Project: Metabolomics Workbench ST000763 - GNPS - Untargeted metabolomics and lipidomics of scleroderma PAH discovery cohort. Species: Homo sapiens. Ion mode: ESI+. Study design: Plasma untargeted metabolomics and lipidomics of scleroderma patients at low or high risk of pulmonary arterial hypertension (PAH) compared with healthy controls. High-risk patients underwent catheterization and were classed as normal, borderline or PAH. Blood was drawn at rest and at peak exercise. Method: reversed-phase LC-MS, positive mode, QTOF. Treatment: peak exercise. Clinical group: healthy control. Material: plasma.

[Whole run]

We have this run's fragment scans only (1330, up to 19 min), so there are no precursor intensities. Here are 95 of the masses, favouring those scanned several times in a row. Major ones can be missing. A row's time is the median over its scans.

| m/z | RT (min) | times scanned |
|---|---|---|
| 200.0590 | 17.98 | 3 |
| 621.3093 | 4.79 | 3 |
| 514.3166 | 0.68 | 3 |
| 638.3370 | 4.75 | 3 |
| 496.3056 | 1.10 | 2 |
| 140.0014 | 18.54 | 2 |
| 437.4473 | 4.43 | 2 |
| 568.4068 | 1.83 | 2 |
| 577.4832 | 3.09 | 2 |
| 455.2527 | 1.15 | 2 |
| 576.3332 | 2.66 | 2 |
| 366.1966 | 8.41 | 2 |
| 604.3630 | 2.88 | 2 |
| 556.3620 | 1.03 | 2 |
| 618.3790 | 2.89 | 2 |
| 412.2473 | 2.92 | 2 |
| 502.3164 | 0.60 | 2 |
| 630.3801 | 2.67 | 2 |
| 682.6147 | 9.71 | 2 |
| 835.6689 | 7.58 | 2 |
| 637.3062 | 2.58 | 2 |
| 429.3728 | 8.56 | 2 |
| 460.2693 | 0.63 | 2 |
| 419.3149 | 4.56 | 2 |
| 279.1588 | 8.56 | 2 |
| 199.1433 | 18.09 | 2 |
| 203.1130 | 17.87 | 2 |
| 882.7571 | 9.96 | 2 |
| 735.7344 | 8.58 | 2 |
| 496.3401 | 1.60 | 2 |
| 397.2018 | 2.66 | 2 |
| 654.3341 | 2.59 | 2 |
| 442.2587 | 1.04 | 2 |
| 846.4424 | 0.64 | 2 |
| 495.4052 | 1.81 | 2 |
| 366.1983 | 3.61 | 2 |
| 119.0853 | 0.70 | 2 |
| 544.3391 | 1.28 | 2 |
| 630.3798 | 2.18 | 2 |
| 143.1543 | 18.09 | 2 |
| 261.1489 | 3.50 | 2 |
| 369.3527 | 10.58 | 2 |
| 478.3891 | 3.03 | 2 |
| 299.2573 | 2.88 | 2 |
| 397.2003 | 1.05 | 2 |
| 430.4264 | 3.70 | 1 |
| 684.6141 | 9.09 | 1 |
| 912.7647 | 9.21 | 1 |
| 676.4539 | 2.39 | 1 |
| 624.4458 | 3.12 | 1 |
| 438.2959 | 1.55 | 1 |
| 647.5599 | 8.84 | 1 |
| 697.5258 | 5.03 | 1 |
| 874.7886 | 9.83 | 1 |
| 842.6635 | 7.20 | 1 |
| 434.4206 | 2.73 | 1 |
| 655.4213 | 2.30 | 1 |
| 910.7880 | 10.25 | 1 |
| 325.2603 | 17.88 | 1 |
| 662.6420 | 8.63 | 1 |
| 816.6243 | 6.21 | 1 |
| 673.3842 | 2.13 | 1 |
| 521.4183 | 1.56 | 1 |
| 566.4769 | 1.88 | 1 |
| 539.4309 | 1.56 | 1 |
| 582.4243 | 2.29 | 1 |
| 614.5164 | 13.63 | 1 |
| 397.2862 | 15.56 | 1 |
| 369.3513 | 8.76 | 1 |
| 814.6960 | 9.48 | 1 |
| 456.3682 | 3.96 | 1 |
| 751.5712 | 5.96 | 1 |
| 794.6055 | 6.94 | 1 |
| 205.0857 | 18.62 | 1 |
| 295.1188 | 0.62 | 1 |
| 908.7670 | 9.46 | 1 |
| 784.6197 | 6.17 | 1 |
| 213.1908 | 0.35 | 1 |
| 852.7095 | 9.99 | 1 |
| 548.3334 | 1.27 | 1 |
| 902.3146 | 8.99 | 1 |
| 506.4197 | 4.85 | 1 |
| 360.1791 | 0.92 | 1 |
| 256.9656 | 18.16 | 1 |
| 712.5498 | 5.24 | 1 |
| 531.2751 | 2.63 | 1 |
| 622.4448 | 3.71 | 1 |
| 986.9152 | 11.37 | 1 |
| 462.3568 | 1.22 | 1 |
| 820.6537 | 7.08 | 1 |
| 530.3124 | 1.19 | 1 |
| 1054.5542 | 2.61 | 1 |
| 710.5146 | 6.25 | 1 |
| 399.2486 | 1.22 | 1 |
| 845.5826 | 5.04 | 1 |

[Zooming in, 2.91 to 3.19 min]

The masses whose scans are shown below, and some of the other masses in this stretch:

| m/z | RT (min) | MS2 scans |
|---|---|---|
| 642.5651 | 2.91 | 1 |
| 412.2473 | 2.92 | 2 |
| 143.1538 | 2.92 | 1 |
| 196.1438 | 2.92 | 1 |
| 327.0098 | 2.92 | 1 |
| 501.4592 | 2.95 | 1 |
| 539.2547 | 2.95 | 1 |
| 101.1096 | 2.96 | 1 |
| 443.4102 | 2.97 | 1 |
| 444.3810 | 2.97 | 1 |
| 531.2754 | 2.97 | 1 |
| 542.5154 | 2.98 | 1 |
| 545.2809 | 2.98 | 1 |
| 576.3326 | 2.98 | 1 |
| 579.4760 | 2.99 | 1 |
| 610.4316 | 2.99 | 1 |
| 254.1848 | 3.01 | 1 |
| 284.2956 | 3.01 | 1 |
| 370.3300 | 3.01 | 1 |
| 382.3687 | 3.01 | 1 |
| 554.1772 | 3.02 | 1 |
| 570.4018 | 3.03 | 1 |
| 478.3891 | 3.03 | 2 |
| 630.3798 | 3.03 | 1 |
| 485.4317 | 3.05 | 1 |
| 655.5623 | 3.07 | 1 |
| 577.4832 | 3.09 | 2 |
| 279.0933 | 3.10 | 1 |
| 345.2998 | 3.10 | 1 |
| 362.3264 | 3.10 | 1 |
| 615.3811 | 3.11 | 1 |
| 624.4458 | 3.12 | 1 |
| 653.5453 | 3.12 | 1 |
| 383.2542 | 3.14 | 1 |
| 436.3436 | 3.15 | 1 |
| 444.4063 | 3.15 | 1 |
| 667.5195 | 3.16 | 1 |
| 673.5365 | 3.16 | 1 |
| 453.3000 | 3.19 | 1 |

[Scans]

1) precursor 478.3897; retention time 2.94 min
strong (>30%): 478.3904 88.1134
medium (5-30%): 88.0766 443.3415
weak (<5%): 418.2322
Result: Ion formula probably C29H52NO4+. This scan alone may not settle the call.

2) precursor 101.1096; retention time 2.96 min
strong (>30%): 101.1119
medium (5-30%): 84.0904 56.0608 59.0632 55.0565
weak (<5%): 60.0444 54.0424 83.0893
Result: Mass differences fit C3H6 to 59.0632.

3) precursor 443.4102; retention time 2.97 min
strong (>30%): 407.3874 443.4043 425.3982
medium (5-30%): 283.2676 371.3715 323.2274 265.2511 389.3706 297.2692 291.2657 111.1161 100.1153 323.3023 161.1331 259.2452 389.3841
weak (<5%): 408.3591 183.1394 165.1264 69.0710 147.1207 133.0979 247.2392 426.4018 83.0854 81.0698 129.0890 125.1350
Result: Composition C27H55O4+; not identified further. This scan alone may not settle the call. Estimated probability 0.93.
Assigned peaks:
  m/z 425.3982 C27H53O3+ loss of H2O
  m/z 407.3874 C27H51O2+ loss of 2 H2O
  m/z 183.1394 C11H19O2+
  m/z 161.1331 C12H17+
  m/z 111.1161 C8H15+
  m/z 69.0710 C5H9+

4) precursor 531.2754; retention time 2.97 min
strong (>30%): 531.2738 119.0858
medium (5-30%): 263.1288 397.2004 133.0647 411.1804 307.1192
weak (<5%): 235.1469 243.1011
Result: Candidate ion formulas, none certain: C33H39O6+ 0.29. By mass alone: 119.0858 C9H11+.

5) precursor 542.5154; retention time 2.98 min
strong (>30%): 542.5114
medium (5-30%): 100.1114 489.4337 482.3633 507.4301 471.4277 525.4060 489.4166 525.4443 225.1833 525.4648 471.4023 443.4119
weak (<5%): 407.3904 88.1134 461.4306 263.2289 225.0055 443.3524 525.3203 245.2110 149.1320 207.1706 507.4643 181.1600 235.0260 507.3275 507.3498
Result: By mass alone: 149.1320 C11H17+, 100.1114 C6H14N+.

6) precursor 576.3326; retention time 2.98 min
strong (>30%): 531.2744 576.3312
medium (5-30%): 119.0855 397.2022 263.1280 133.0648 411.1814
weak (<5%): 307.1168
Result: Candidate ion formulas, none certain: C35H46NO6+ 0.27. Mass differences fit C2H7N to 531.2744. By mass alone: 119.0855 C9H11+.

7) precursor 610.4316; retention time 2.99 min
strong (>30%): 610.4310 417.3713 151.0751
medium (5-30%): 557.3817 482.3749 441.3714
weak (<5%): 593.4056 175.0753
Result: Likely formula C34H56O8 ([M+NH4]+, ion C34H60NO8+). Estimated probability 1.00. Likely class: Prenol lipids.
Assigned peaks:
  m/z 610.4310 C34H60NO8+ (precursor)
  m/z 593.4056 C34H57O8+ loss of NH3
  m/z 557.3817 C34H53O6+ loss of 2 H2O + NH3
  m/z 482.3749 C32H50O3+•
  m/z 441.3714 C30H49O2+ loss of C4H11NO6
  m/z 417.3713 C28H49O2+ loss of C6H11NO6
  m/z 151.0751 C9H11O2+
Candidates for C34H56O8 [M+NH4]+, with the chance of each:
  Cc1c(OC2OC(C(=O)O)C(O)C(O)C2O)cc2c(c1C)OC(C)(CCCC(C)CCCC(C)CCCC(C)C)CC2 (in silico), p=19%
  not listed, p=81%

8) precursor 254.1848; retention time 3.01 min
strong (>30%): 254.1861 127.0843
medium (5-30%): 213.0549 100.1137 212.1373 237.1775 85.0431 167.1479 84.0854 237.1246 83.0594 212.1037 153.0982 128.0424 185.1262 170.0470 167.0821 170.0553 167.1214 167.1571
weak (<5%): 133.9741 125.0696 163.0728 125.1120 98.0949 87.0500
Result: Mass differences fit C3H6 to 212.1373.

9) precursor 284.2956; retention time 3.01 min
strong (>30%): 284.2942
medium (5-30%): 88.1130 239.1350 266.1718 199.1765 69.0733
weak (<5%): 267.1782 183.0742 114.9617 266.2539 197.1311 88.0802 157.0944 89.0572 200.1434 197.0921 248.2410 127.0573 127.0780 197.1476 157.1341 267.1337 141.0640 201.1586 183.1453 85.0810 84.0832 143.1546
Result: Ion formula probably C18H38NO+.

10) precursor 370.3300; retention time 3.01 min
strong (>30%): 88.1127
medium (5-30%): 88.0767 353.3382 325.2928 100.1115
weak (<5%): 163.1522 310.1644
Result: Ion formula probably C22H44NO3+. Estimated probability 0.54.
Assigned peaks:
  m/z 100.1115 C6H14N+
  m/z 88.1127 C5H14N+
  m/z 88.0767 C4H10NO+

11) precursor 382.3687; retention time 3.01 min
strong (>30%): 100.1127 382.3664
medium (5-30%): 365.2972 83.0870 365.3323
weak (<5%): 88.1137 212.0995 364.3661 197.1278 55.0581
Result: Ion formula probably C24H48NO2+. This scan alone may not settle the call. Estimated probability 0.73.
Assigned peaks:
  m/z 382.3664 C24H48NO2+ (precursor)
  m/z 100.1127 C6H14N+

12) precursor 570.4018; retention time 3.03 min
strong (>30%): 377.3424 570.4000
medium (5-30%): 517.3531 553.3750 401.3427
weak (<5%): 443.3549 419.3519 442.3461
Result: [M+NH4]+ of C31H52O8; a weak lead is CCCCCCCCCCCCCCCCCCCc1cc(O)cc(OC2OC(C(=O)O)C(O)C(O)C2O)c1 or something close to it. Estimated probability 0.70.
Assigned peaks:
  m/z 570.4000 C31H56NO8+ (precursor)
  m/z 553.3750 C31H53O8+ loss of NH3
  m/z 517.3531 C31H49O6+ loss of 2 H2O + NH3
  m/z 401.3427 C27H45O2+ loss of C4H11NO6
  m/z 377.3424 C25H45O2+ loss of C6H11NO6

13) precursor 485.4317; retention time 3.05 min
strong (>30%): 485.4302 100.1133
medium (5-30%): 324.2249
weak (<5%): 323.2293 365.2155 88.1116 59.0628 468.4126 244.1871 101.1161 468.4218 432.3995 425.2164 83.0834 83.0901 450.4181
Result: Ion formula probably C28H57N2O4+. This scan alone may not settle the call. Estimated probability 0.76.
Assigned peaks:
  m/z 485.4302 C28H57N2O4+ (precursor)
  m/z 100.1133 C6H14N+
  m/z 88.1116 C5H14N+

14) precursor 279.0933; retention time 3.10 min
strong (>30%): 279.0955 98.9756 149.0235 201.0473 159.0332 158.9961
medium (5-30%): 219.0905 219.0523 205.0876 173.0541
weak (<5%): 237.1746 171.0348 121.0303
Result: Composition C18H16OP+; not identified further. Much of the strong signal is not assigned to this ion.

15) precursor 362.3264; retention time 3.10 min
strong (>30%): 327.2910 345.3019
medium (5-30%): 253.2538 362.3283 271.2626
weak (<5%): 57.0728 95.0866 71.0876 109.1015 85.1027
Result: Probably MG 17:0, C20H40O4, as [M+NH4]+. Estimated probability 0.83.
Assigned peaks:
  m/z 362.3283 C20H44NO4+ (precursor)
  m/z 345.3019 C20H41O4+ loss of NH3
  m/z 327.2910 C20H39O3+ loss of H2O + NH3
  m/z 271.2626 C17H35O2+ loss of C3H9NO2
  m/z 253.2538 C17H33O+
  m/z 95.0866 C7H11+

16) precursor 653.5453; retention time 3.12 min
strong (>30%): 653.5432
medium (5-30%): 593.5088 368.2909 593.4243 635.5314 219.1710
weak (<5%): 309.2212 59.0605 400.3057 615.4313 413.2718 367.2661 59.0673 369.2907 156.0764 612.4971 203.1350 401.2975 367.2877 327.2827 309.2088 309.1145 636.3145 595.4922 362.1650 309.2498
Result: By mass alone: 156.0764 C6H10N3O2+, 59.0605 C2H7N2+.

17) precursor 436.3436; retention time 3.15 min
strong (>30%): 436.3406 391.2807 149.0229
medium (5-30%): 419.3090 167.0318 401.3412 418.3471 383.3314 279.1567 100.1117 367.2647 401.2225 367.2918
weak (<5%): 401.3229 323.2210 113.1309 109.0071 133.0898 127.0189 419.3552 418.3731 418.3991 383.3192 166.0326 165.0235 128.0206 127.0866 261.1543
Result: Ion formula probably C26H46NO4+. This scan alone may not settle the call.

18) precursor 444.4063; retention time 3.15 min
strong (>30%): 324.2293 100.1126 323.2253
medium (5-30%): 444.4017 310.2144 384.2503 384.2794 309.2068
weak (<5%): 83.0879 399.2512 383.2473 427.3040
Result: Ion formula probably C26H54NO4+. The call may need more than this one scan. Much of the strong signal is not assigned to this ion.

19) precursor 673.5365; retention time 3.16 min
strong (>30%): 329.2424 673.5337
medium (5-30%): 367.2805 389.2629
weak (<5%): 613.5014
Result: Candidate ion formulas, none certain: C37H73N2O8+ 0.16.

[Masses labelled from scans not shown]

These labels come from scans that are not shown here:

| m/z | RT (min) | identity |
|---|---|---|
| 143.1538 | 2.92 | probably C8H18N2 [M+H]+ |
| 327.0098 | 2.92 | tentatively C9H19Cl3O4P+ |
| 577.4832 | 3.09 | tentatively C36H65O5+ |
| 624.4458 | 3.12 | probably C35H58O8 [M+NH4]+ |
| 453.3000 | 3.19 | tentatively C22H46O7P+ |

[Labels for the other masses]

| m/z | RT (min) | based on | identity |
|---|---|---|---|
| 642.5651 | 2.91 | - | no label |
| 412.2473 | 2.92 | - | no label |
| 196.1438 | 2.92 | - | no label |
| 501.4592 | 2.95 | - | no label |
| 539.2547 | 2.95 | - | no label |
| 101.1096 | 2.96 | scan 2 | no label |
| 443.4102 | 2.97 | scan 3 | probably C27H55O4+ |
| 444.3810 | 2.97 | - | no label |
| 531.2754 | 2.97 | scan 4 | no label |
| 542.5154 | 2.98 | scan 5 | no label |
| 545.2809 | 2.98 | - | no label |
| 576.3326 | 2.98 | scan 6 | no label |
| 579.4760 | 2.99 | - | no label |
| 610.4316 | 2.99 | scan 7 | probably C34H56O8 [M+NH4]+ |
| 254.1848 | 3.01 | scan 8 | no label |
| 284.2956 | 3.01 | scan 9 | tentatively C18H38NO+ |
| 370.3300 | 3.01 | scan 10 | tentatively C22H44NO3+ |
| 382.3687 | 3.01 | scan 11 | tentatively C24H48NO2+ |
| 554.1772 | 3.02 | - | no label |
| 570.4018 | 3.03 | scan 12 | tentatively CCCCCCCCCCCCCCCCCCCc1cc(O)cc(OC2OC(C(=O)O)C(O)C(O)C2O)c1 or an isomer, C31H52O8 [M+NH4]+ |
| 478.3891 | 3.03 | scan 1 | tentatively C29H52NO4+ |
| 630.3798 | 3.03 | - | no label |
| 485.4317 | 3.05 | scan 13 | tentatively C28H57N2O4+ |
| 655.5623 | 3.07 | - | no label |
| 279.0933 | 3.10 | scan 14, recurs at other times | probably C18H16OP+ (the spectrum may be mixed) (perhaps background, or a peak's tail) |
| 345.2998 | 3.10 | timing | probably [M+H]+ of the molecule that gives 362.3264 (likely MG 17:0) |
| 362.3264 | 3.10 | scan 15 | likely MG 17:0, C20H40O4 [M+NH4]+ |
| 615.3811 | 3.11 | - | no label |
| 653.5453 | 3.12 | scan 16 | no label |
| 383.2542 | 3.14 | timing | probably [M+K]+ of the molecule that gives 362.3264 (likely MG 17:0) |
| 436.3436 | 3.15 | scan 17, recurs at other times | tentatively C26H46NO4+ (perhaps background, or a peak's tail) |
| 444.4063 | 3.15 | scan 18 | tentatively C26H54NO4+ (the spectrum may be mixed) |
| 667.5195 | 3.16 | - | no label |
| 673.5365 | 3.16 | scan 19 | no label |

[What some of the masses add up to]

- At 3.10 min, 3 masses probably come from one molecule, likely MG 17:0 (C20H40O4): 362.3264 [M+NH4]+, 345.2998 [M+H]+ and 383.2542 [M+K]+.